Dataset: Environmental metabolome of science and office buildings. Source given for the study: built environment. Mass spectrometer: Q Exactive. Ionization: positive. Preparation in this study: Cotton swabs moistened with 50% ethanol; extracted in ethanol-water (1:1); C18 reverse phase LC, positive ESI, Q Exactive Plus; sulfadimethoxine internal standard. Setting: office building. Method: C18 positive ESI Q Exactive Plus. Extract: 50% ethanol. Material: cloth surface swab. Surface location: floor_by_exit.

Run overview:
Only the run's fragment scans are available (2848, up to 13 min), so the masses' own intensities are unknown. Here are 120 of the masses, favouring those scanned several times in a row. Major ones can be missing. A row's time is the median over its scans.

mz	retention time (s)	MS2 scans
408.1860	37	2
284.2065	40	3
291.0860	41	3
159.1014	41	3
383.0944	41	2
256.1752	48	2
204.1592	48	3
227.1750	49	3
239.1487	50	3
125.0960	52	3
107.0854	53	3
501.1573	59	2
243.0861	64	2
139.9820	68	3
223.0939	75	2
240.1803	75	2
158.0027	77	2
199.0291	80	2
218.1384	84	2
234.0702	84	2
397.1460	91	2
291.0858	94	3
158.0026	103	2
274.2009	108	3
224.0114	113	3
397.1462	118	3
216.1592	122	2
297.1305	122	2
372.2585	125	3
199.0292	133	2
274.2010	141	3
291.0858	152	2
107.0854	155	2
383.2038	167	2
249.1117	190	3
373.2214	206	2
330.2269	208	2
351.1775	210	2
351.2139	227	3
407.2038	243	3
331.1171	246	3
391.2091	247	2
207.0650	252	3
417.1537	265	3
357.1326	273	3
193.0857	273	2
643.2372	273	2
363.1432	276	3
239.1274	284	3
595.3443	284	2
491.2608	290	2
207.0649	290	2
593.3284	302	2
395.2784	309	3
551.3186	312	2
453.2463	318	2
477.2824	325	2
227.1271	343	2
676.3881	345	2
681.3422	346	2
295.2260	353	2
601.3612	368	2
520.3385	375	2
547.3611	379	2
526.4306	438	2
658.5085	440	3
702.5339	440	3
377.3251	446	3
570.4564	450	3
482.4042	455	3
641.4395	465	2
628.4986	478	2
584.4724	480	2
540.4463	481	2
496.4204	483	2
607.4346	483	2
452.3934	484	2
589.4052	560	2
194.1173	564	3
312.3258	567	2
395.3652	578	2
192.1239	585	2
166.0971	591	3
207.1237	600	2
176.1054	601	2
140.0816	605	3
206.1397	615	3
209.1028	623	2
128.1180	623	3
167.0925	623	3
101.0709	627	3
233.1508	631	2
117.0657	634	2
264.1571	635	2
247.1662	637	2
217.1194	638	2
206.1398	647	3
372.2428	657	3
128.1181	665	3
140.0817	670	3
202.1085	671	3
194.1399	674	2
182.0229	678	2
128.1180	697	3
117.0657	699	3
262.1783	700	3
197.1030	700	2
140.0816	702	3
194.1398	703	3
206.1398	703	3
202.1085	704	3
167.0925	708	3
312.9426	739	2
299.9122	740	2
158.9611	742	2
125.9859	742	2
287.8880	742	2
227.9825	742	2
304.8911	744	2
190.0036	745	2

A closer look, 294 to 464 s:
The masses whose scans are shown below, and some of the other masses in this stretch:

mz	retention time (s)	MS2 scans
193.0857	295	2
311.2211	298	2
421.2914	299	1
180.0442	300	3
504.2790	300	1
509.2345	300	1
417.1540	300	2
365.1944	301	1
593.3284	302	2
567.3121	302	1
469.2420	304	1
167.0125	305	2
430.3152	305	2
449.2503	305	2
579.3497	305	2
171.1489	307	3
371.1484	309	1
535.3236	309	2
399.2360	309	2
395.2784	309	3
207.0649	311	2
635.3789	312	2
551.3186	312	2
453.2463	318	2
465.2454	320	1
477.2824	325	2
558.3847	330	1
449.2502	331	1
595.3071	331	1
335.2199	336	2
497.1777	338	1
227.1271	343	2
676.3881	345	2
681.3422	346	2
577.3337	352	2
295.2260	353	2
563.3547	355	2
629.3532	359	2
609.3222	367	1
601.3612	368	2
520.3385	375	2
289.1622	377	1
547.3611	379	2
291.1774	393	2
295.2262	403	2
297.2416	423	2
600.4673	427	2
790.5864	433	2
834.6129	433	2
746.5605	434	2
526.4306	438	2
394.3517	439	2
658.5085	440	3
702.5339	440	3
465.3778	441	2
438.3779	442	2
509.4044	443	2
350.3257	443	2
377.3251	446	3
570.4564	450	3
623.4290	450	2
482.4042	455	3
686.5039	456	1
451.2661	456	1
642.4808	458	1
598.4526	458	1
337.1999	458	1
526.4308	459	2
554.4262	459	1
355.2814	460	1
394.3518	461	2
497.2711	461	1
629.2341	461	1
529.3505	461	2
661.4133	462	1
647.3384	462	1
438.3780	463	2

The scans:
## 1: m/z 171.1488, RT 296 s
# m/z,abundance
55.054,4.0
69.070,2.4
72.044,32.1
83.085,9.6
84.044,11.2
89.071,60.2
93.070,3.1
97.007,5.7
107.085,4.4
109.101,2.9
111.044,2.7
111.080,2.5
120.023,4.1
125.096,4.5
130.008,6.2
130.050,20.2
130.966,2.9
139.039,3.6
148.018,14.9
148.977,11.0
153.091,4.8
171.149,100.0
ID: Likely formula C9H18N2O ([M+H]+, ion C9H19N2O+). Estimated probability 0.90.
Structure candidates for C9H18N2O [M+H]+, most likely first:
  14% 3-Cyclohexyl-1,1-dimethylurea, CN(C)C(=O)NC1CCCCC1
  86% other
Peak formulas, by exact mass:
  55.054 C4H7+ (C5H12N2O lost)
  69.070 C5H9+ (C4H10N2O lost)
  72.044 C3H6NO+ (C6H13N lost)
  83.085 C6H11+ (C3H8N2O lost)
  84.044 C4H6NO+ (C5H13N lost)
  89.071 C3H9N2O+ (C6H10 lost)
  93.070 C7H9+
  107.085 C8H11+
  109.101 C8H13+ (CH6N2O lost)
  111.080 C7H11O+ (C2H8N2 lost)
  125.096 C8H13O+ (CH6N2 lost)
  171.149 C9H19N2O+ (precursor)

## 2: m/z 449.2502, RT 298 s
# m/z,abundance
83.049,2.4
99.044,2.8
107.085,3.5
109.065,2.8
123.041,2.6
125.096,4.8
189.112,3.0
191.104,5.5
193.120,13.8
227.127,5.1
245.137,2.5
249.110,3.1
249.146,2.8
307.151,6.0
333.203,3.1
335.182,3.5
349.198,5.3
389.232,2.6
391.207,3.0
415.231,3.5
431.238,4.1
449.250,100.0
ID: Likely formula C23H38O7 ([M+Na]+, ion C23H38NaO7+). Estimated probability 0.76.
Peak formulas, by exact mass:
  83.049 C5H7O+
  99.044 C5H7O2+
  107.085 C8H11+
  109.065 C7H9O+
  123.041 C5H8NaO2+
  125.096 C8H13O+
  189.112 C9H17O4+
  191.104 C10H16NaO2+
  193.120 C10H18NaO2+
  227.127 C12H19O4+
  245.137 C10H22NaO5+
  249.110 C12H18NaO4+
  249.146 C13H22NaO3+
  307.151 C15H24NaO5+ (C8H14O2 lost)
  333.203 C18H30NaO4+ (C5H8O3 lost)
  335.182 C17H28NaO5+ (C6H10O2 lost)
  349.198 C18H30NaO5+ (C5H8O2 lost)
  389.232 C23H33O5+
  391.207 C20H32NaO6+ (C3H6O lost)
  449.250 C23H38NaO7+ (precursor)

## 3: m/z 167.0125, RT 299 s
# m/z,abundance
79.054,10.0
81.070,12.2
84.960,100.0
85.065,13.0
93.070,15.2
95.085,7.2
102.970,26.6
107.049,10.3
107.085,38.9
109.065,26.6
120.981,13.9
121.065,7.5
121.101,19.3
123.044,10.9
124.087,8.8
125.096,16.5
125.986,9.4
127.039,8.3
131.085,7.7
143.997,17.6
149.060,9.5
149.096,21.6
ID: Reads as inorganic or metal-containing ion. A better scan would help confirm this. Estimated probability 0.78.

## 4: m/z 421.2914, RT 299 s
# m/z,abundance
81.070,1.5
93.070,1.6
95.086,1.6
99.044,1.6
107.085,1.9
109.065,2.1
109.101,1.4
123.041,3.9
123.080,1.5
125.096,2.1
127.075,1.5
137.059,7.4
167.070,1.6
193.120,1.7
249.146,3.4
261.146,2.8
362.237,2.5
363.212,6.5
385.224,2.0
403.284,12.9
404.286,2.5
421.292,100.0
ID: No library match. No formula scored well. Fragments with one fitting formula: 137.059 C8H9O2+, 127.075 C7H11O2+, 125.096 C8H13O+, 123.080 C8H11O+, 109.101 C8H13+, 109.065 C7H9O+, 107.085 C8H11+, 99.044 C5H7O2+, 95.086 C7H11+, 93.070 C7H9+, 81.070 C6H9+.

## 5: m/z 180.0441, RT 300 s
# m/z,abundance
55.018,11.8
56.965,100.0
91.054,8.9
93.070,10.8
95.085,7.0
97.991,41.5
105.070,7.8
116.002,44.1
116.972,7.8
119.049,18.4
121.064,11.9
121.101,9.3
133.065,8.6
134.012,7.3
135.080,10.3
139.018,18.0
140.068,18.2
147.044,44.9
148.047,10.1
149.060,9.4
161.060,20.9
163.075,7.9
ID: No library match. No formula scored well. Fragments with one fitting formula: 105.070 C8H9+, 55.018 C3H3O+.

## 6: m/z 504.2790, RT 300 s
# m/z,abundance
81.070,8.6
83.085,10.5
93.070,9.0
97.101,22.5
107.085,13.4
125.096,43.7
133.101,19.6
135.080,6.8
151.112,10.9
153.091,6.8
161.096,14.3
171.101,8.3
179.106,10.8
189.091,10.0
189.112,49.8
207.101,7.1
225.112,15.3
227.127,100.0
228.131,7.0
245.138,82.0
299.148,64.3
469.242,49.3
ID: Best ion formula, uncertain: C24H42NO10+.
Peak formulas, by exact mass:
  81.070 C6H9+
  83.085 C6H11+
  93.070 C7H9+
  97.101 C7H13+
  107.085 C8H11+
  125.096 C8H13O+
  133.101 C10H13+
  135.080 C9H11O+
  151.112 C10H15O+
  153.091 C9H13O2+
  161.096 C11H13O+
  171.101 C9H15O3+
  179.106 C11H15O2+
  189.091 C12H13O2+
  189.112 C9H17O4+
  207.101 C12H15O3+
  225.112 C12H17O4+
  227.127 C12H19O4+
  245.138 C12H21O5+
  299.148 C15H23O6+
  469.242 C24H37O9+ (H2O + NH3 lost)

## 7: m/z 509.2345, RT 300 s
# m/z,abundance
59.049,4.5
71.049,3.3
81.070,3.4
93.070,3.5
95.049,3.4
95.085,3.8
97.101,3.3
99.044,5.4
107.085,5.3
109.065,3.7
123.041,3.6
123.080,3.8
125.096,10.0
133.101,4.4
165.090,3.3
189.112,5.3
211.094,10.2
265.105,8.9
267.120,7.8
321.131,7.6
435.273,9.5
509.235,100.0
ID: Best ion formula, uncertain: C24H38NaO10+.
Peak formulas, by exact mass:
  59.049 C3H7O+
  71.049 C4H7O+
  81.070 C6H9+
  93.070 C7H9+
  95.049 C6H7O+
  95.085 C7H11+
  97.101 C7H13+
  99.044 C5H7O2+
  107.085 C8H11+
  109.065 C7H9O+
  123.041 C5H8NaO2+
  123.080 C8H11O+
  125.096 C8H13O+
  133.101 C10H13+
  165.090 C10H13O2+
  189.112 C9H17O4+
  211.094 C9H16NaO4+
  265.105 C12H18NaO5+
  267.120 C12H20NaO5+
  321.131 C15H22NaO6+ (C9H16O4 lost)
  509.235 C24H38NaO10+ (precursor)

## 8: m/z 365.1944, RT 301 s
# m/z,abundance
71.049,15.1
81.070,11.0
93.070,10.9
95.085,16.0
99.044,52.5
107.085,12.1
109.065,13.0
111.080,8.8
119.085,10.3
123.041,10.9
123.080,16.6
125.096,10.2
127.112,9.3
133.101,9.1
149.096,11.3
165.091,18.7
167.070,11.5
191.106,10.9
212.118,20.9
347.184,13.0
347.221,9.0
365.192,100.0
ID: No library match. No formula scored well. Mass differences fit H2O to 347.184. Fragments with one fitting formula: 149.096 C10H13O+, 133.101 C10H13+, 127.112 C8H15O+, 125.096 C8H13O+, 123.080 C8H11O+, 119.085 C9H11+, 111.080 C7H11O+, 109.065 C7H9O+, 107.085 C8H11+, 99.044 C5H7O2+, 95.085 C7H11+, 93.070 C7H9+, 81.070 C6H9+, 71.049 C4H7O+.

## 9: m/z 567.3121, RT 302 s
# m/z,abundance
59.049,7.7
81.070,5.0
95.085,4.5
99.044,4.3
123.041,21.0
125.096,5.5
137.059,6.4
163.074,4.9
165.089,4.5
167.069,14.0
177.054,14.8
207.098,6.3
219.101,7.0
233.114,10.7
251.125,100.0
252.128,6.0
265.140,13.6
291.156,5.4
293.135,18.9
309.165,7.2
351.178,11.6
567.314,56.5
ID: Best ion formula, uncertain: C28H48NaO10+. This spectrum alone may not be enough to confirm it. Estimated probability 0.54.
Peak formulas, by exact mass:
  59.049 C3H7O+
  81.070 C6H9+
  95.085 C7H11+
  99.044 C5H7O2+
  123.041 C5H8NaO2+
  125.096 C8H13O+
  137.059 C8H9O2+
  163.074 C8H12NaO2+
  165.089 C8H14NaO2+
  177.054 C10H9O3+
  207.098 C10H16NaO3+
  219.101 C13H15O3+
  233.114 C12H18NaO3+
  251.125 C12H20NaO4+
  265.140 C13H22NaO4+
  291.156 C15H24NaO4+
  293.135 C14H22NaO5+
  351.178 C17H28NaO6+
  567.314 C28H48NaO10+ (precursor)

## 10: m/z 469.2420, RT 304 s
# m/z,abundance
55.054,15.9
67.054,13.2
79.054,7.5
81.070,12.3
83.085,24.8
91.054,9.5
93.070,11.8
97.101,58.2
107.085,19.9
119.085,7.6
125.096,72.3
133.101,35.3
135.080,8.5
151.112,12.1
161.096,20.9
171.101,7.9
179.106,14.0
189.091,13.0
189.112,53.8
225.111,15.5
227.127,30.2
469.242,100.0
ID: Best ion formula, uncertain: C24H37O9+. Estimated probability 0.57.
Peak formulas, by exact mass:
  55.054 C4H7+
  67.054 C5H7+
  79.054 C6H7+
  81.070 C6H9+
  83.085 C6H11+
  91.054 C7H7+
  93.070 C7H9+
  97.101 C7H13+
  107.085 C8H11+
  119.085 C9H11+
  125.096 C8H13O+
  133.101 C10H13+
  135.080 C9H11O+
  151.112 C10H15O+
  161.096 C11H13O+
  171.101 C9H15O3+
  179.106 C11H15O2+
  189.091 C12H13O2+
  189.112 C9H17O4+
  225.111 C12H17O4+
  227.127 C12H19O4+
  469.242 C24H37O9+ (precursor)

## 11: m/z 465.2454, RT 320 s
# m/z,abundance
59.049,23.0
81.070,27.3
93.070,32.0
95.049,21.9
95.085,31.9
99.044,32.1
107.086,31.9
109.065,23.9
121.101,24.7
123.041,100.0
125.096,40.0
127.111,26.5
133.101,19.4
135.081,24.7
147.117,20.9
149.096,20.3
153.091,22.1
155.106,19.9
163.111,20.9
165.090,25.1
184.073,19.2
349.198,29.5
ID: Ion formula C23H38NaO8+; adduct and structure open. Another ion of the same compound would help confirm this. Estimated probability 0.93.
Peak formulas, by exact mass:
  59.049 C3H7O+
  81.070 C6H9+
  93.070 C7H9+
  95.049 C6H7O+
  95.085 C7H11+
  99.044 C5H7O2+
  107.086 C8H11+
  109.065 C7H9O+
  121.101 C9H13+
  123.041 C5H8NaO2+
  125.096 C8H13O+
  127.111 C8H15O+
  133.101 C10H13+
  135.081 C9H11O+
  147.117 C11H15+
  149.096 C10H13O+
  153.091 C9H13O2+
  155.106 C9H15O2+
  163.111 C11H15O+
  165.090 C10H13O2+
  349.198 C18H30NaO5+ (C5H8O3 lost)

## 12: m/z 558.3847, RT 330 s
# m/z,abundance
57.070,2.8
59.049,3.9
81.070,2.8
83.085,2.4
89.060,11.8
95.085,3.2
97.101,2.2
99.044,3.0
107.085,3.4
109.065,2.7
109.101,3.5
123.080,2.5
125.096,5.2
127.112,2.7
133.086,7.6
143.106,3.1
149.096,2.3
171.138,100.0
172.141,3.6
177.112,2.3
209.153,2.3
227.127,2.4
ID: Tentatively CCCCCCCC(=O)OCCOCCOCCOCCOCCOCCOCCOCCOCCO (C26H52O11, [M+NH4]+). Estimated probability 0.61.
Structure candidates for C26H52O11 [M+NH4]+, most likely first:
  61% CCCCCCCC(=O)OCCOCCOCCOCCOCCOCCOCCOCCOCCO
  4% CCCCC(CC)C(=O)OCCOCCOCCOCCOCCOCCOCCOCCOCCO
  35% other
Peak formulas, by exact mass:
  89.060 C4H9O2+
  125.096 C8H13O+
  133.086 C6H13O3+
  171.138 C10H19O2+

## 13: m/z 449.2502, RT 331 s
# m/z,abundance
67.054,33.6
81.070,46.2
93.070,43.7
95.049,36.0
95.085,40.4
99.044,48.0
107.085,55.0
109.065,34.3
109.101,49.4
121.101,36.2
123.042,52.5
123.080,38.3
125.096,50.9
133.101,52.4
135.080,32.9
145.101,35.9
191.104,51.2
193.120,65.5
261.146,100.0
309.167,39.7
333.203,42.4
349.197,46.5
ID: Likely formula C23H38O7 ([M+Na]+, ion C23H38NaO7+). A better scan would help confirm this. Estimated probability 0.74.
Peak formulas, by exact mass:
  67.054 C5H7+
  81.070 C6H9+
  93.070 C7H9+
  95.049 C6H7O+
  95.085 C7H11+
  99.044 C5H7O2+
  107.085 C8H11+
  109.065 C7H9O+
  109.101 C8H13+
  121.101 C9H13+
  123.042 C5H8NaO2+
  123.080 C8H11O+
  125.096 C8H13O+
  133.101 C10H13+
  135.080 C9H11O+
  145.101 C11H13+
  191.104 C10H16NaO2+
  193.120 C10H18NaO2+
  261.146 C14H22NaO3+ (C9H16O4 lost)
  309.167 C15H26NaO5+ (C8H12O2 lost)
  333.203 C18H30NaO4+ (C5H8O3 lost)
  349.197 C18H30NaO5+ (C5H8O2 lost)

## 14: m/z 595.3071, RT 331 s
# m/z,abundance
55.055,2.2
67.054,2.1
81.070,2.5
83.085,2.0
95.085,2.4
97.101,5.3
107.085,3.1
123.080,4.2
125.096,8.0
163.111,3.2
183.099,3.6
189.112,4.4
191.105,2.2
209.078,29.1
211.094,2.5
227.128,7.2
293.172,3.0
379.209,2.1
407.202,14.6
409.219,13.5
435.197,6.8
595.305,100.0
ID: Likely formula C29H48O11 ([M+Na]+, ion C29H48NaO11+). Another ion of the same compound would help confirm this. Estimated probability 0.71.
Peak formulas, by exact mass:
  55.055 C4H7+
  67.054 C5H7+
  81.070 C6H9+
  83.085 C6H11+
  95.085 C7H11+
  97.101 C7H13+
  107.085 C8H11+
  123.080 C8H11O+
  125.096 C8H13O+
  163.111 C11H15O+
  183.099 C8H16NaO3+
  189.112 C9H17O4+
  209.078 C9H14NaO4+
  211.094 C9H16NaO4+
  227.128 C12H19O4+
  293.172 C15H26NaO4+
  379.209 C19H32NaO6+
  409.219 C20H34NaO7+ (C9H14O4 lost)
  435.197 C21H32NaO8+ (C8H16O3 lost)
  595.305 C29H48NaO11+ (precursor)

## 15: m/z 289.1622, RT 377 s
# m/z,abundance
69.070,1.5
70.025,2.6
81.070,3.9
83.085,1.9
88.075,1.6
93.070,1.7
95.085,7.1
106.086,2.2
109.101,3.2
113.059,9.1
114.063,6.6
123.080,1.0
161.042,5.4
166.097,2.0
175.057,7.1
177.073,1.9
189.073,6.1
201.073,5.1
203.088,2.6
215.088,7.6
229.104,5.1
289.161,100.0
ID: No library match. Formula candidates: C10H21N6O4+, score 0.40. Fragments with one fitting formula: 166.097 C8H12N3O+, 123.080 C8H11O+, 109.101 C8H13+, 106.086 C4H12NO2+, 95.085 C7H11+, 93.070 C7H9+, 88.075 C4H10NO+, 83.085 C6H11+, 81.070 C6H9+, 69.070 C5H9+.

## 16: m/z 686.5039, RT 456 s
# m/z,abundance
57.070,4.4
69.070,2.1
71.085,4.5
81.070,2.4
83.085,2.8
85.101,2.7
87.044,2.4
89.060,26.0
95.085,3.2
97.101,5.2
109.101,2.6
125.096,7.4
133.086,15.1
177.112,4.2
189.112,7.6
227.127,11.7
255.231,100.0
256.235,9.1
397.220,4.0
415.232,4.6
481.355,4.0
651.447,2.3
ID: [M+NH4]+ of C34H68O12; a weak lead is CCCCCCCCCCCCCC(=O)OCCOCCOCCOCCOCCOCCOCCOCCOCCOCCO or something close to it. Estimated probability 0.63.
Peak formulas, by exact mass:
  57.070 C4H9+
  71.085 C5H11+
  89.060 C4H9O2+
  97.101 C7H13+
  125.096 C8H13O+
  133.086 C6H13O3+
  177.112 C8H17O4+
  189.112 C9H17O4+
  227.127 C12H19O4+
  255.231 C16H31O2+

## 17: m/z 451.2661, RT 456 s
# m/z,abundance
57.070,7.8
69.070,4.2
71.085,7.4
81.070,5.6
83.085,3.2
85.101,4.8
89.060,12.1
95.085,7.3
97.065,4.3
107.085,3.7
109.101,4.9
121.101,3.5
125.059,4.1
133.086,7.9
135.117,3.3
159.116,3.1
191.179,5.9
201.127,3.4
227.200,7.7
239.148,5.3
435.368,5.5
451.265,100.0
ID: Best ion formula, uncertain: C23H40NaO7+. Another ion of the same compound would help confirm this. Estimated probability 0.69.
Peak formulas, by exact mass:
  57.070 C4H9+
  69.070 C5H9+
  71.085 C5H11+
  81.070 C6H9+
  83.085 C6H11+
  85.101 C6H13+
  89.060 C4H9O2+
  95.085 C7H11+
  97.065 C6H9O+
  107.085 C8H11+
  109.101 C8H13+
  121.101 C9H13+
  125.059 C7H9O2+
  133.086 C6H13O3+
  135.117 C10H15+
  159.116 C12H15+
  191.179 C14H23+
  201.127 C14H17O+
  227.200 C14H27O2+
  239.148 C10H23O6+
  451.265 C23H40NaO7+ (precursor)

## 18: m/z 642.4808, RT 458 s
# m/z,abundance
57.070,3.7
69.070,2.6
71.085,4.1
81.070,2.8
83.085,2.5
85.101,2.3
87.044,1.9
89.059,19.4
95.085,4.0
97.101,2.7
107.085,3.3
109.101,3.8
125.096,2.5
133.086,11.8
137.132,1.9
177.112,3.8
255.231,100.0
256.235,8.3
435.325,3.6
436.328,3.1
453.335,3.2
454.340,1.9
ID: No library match. No formula scored well. Fragments with one fitting formula: 133.086 C6H13O3+, 89.059 C4H9O2+. Often a marker: 89.059 (polyethylene glycol unit); isomers are possible.

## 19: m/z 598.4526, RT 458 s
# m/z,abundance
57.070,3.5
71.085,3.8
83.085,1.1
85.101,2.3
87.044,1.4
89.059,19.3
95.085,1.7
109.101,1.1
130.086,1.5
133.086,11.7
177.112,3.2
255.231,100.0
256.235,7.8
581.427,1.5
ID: Likely CCCCCCCCCCCCCC(=O)OCCOCCOCCOCCOCCOCCOCCOCCO or a close isomer (C30H60O10, [M+NH4]+). Estimated probability 0.75. Class: Fatty Acyls.
Peak formulas, by exact mass:
  89.059 C4H9O2+
  133.086 C6H13O3+
  255.231 C16H31O2+

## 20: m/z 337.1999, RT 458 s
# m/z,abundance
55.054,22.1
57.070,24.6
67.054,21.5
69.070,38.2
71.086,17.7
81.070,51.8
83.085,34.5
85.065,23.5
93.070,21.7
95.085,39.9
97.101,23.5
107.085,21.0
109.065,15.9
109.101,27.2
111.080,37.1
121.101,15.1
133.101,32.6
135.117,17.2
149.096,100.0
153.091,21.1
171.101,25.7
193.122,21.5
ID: Likely formula C19H28O5 ([M+H]+, ion C19H29O5+). Estimated probability 0.89.
Peak formulas, by exact mass:
  55.054 C4H7+
  57.070 C4H9+
  67.054 C5H7+
  69.070 C5H9+
  71.086 C5H11+
  81.070 C6H9+
  83.085 C6H11+
  85.065 C5H9O+
  93.070 C7H9+
  95.085 C7H11+
  97.101 C7H13+
  107.085 C8H11+
  109.065 C7H9O+
  109.101 C8H13+
  111.080 C7H11O+
  121.101 C9H13+
  133.101 C10H13+
  135.117 C10H15+
  149.096 C10H13O+ (C9H16O4 lost)
  153.091 C9H13O2+ (C10H16O3 lost)
  171.101 C9H15O3+ (C10H14O2 lost)
  193.122 C12H17O2+ (C7H12O3 lost)

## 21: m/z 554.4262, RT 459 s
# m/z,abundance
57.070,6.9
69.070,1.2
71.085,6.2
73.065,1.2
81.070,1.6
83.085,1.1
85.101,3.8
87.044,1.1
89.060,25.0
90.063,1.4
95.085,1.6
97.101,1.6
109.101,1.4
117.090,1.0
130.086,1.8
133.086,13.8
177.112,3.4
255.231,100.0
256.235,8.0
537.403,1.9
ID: [M+NH4]+ of C28H56O9; a weak lead is CCCCCCCCCCCCCC(=O)OCCOCCOCCOCCOCCOCCOCCO or something close to it. Estimated probability 0.70. Class: Fatty Acyls.
Peak formulas, by exact mass:
  57.070 C4H9+
  71.085 C5H11+
  89.060 C4H9O2+
  133.086 C6H13O3+
  255.231 C16H31O2+

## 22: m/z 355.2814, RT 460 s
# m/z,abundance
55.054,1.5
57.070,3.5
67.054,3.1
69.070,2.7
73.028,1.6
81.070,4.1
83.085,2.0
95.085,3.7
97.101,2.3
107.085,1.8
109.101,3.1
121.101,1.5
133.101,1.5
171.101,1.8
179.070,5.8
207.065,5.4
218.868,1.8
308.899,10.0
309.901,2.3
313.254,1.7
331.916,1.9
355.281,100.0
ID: Best ion formula, uncertain: C19H40NaO4+. Estimated probability 0.81.
Peak formulas, by exact mass:
  55.054 C4H7+
  57.070 C4H9+
  67.054 C5H7+
  69.070 C5H9+
  73.028 C3H5O2+
  81.070 C6H9+
  83.085 C6H11+
  95.085 C7H11+
  97.101 C7H13+
  107.085 C8H11+
  109.101 C8H13+
  121.101 C9H13+
  133.101 C10H13+
  355.281 C19H40NaO4+ (precursor)

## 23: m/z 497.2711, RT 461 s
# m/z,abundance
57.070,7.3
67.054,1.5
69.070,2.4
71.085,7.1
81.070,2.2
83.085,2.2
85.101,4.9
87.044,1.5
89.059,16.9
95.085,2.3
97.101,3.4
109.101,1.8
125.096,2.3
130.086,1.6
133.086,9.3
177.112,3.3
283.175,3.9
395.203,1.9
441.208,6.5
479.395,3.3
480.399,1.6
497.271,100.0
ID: Likely formula C24H42O9 ([M+Na]+, ion C24H42NaO9+). A better scan would help confirm this. Estimated probability 0.86.
Peak formulas, by exact mass:
  57.070 C4H9+
  67.054 C5H7+
  69.070 C5H9+
  71.085 C5H11+
  81.070 C6H9+
  83.085 C6H11+
  85.101 C6H13+
  87.044 C4H7O2+
  89.059 C4H9O2+
  95.085 C7H11+
  97.101 C7H13+
  109.101 C8H13+
  125.096 C8H13O+
  133.086 C6H13O3+
  177.112 C8H17O4+
  283.175 C12H27O7+
  395.203 C19H32NaO7+ (C5H10O2 lost)
  441.208 C20H34NaO9+ (C4H8 lost)
  497.271 C24H42NaO9+ (precursor)

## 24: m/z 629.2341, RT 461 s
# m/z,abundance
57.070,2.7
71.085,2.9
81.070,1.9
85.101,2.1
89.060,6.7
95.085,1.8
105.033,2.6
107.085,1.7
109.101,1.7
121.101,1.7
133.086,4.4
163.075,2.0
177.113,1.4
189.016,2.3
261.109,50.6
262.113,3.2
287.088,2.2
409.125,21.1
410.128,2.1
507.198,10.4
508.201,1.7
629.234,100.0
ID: Likely formula C34H38O10 ([M+Na]+, ion C34H38NaO10+). Estimated probability 0.82.
Peak formulas, by exact mass:
  57.070 C4H9+
  71.085 C5H11+
  85.101 C6H13+
  105.033 C7H5O+
  189.016 C8H6NaO4+
  261.109 C13H18NaO4+
  287.088 C14H16NaO5+
  409.125 C21H22NaO7+
  507.198 C27H32NaO8+ (C7H6O2 lost)
  629.234 C34H38NaO10+ (precursor)

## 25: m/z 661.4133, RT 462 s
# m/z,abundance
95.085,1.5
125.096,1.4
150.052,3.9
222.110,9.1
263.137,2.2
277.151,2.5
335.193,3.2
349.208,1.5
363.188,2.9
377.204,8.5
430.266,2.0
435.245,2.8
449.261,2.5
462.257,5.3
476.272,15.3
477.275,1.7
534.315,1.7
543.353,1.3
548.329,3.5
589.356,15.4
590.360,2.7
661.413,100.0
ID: Likely formula C33H58N4O8 ([M+Na]+, ion C33H58N4NaO8+). Estimated probability 0.85. Class: Peptidomimetics.
Structure candidates for C33H58N4O8 [M+Na]+, most likely first:
  16% Sporidesmolide-I, CC(C)CC1N=C(O)C(C(C)C)N=C(O)C(C(C)C)OC(=O)C(CC(C)C)N(C)C(=O)C(C(C)C)N=C(O)C(C(C)C)OC1=O
  14% CC(C)CC1NC(=O)C(C(C)C)NC(=O)CC(C)COC(=O)C(CC(C)C)N(C)C(=O)C(C(C)C)NC(=O)C(C(C)C)OC1=O
  70% other
Peak formulas, by exact mass:
  95.085 C7H11+
  125.096 C8H13O+
  150.052 C6H9NNaO2+
  222.110 C10H17NNaO3+
  263.137 C12H20N2NaO3+
  277.151 C13H22N2NaO3+
  430.266 C22H37N3NaO4+
  462.257 C22H37N3NaO6+ (C11H21NO2 lost)
  476.272 C23H39N3NaO6+ (C10H19NO2 lost)
  543.353 C30H47N4O5+
  548.329 C27H47N3NaO7+ (C6H11NO lost)
  589.356 C29H50N4NaO7+ (C4H8O lost)
  661.413 C33H58N4NaO8+ (precursor)

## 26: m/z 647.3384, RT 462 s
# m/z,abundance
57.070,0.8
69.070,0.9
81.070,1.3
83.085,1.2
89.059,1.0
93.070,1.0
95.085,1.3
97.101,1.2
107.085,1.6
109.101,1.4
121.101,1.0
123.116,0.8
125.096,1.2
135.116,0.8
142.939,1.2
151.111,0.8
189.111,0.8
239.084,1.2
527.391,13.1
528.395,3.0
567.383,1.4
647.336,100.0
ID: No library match. No formula scored well. Mass differences fit SO3 to 567.383. Fragments with one fitting formula: 151.111 C10H15O+, 135.116 C10H15+, 125.096 C8H13O+, 123.116 C9H15+, 121.101 C9H13+, 109.101 C8H13+, 107.085 C8H11+, 97.101 C7H13+, 95.085 C7H11+, 93.070 C7H9+, 89.059 C4H9O2+, 83.085 C6H11+, 81.070 C6H9+, 69.070 C5H9+, 57.070 C4H9+.

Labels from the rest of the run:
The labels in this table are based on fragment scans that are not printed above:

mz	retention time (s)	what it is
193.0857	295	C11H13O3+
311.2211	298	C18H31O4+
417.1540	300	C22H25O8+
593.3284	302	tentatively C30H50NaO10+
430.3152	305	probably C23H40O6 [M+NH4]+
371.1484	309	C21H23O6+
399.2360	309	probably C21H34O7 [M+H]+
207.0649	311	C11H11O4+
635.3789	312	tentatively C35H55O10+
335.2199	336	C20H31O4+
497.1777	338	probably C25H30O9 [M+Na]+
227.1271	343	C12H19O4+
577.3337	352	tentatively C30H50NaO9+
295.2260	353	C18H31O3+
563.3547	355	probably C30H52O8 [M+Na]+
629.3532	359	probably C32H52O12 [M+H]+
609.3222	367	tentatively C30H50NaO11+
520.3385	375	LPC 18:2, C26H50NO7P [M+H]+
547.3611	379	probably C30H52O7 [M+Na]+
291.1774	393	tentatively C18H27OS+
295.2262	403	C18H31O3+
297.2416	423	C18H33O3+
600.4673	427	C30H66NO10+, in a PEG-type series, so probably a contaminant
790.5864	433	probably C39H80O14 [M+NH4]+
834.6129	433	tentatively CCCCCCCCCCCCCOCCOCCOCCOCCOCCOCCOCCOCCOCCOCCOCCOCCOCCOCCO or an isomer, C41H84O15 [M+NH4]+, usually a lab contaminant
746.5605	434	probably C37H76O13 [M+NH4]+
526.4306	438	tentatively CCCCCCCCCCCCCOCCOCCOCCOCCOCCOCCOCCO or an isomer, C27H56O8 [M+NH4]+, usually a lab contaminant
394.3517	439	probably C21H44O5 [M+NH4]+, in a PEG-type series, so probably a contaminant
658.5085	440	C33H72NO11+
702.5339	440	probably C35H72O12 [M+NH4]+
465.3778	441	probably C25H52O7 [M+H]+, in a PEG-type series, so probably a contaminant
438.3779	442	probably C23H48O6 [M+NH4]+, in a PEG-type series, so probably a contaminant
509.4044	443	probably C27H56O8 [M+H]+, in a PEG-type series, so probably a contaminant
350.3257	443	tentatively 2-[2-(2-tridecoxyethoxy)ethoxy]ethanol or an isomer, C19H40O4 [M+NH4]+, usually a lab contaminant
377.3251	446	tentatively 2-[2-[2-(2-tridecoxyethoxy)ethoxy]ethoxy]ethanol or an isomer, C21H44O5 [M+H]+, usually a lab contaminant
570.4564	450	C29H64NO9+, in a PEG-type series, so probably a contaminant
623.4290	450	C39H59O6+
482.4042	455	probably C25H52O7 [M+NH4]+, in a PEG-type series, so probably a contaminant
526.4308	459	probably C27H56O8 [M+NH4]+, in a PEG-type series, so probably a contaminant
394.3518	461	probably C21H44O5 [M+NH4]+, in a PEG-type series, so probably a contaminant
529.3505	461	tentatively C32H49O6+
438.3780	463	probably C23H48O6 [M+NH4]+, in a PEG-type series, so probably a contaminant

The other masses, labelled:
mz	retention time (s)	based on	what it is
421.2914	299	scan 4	unassigned
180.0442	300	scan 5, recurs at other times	unassigned (perhaps background, or a peak's tail)
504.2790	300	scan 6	tentatively C24H42NO10+
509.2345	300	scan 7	tentatively C24H38NaO10+
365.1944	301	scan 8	unassigned
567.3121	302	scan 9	tentatively C28H48NaO10+
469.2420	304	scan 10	tentatively C24H37O9+
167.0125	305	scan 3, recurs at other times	probably an inorganic or metal-containing ion (perhaps background, or a peak's tail)
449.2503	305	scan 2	probably C23H38O7 [M+Na]+
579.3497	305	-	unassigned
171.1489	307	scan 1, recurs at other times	probably C9H18N2O [M+H]+ (perhaps background, or a peak's tail)
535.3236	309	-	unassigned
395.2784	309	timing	probably [M+H-H2O]+ of the molecule that gives 430.3152 (C23H40O6)
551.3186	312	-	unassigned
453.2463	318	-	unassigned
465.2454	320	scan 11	probably C23H38NaO8+
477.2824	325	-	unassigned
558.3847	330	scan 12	tentatively CCCCCCCC(=O)OCCOCCOCCOCCOCCOCCOCCOCCOCCO, C26H52O11 [M+NH4]+, usually a lab contaminant
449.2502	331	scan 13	probably C23H38O7 [M+Na]+
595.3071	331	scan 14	probably C29H48O11 [M+Na]+
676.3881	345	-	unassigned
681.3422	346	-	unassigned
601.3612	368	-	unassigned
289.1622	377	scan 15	unassigned
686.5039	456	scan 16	tentatively CCCCCCCCCCCCCC(=O)OCCOCCOCCOCCOCCOCCOCCOCCOCCOCCO or an isomer, C34H68O12 [M+NH4]+, usually a lab contaminant
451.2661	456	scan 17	tentatively C23H40NaO7+
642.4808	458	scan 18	unassigned
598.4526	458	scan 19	likely CCCCCCCCCCCCCC(=O)OCCOCCOCCOCCOCCOCCOCCOCCO or an isomer, C30H60O10 [M+NH4]+, usually a lab contaminant
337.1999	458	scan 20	probably C19H28O5 [M+H]+
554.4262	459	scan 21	tentatively CCCCCCCCCCCCCC(=O)OCCOCCOCCOCCOCCOCCOCCO or an isomer, C28H56O9 [M+NH4]+, usually a lab contaminant
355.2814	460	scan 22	tentatively C19H40NaO4+
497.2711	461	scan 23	probably C24H42O9 [M+Na]+
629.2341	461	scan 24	probably C34H38O10 [M+Na]+
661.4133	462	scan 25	probably C33H58N4O8 [M+Na]+
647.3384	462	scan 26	unassigned

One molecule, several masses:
- At 305 s, 2 masses probably come from one molecule, C23H40O6: 430.3152 [M+NH4]+ and 395.2784 [M+H-H2O]+.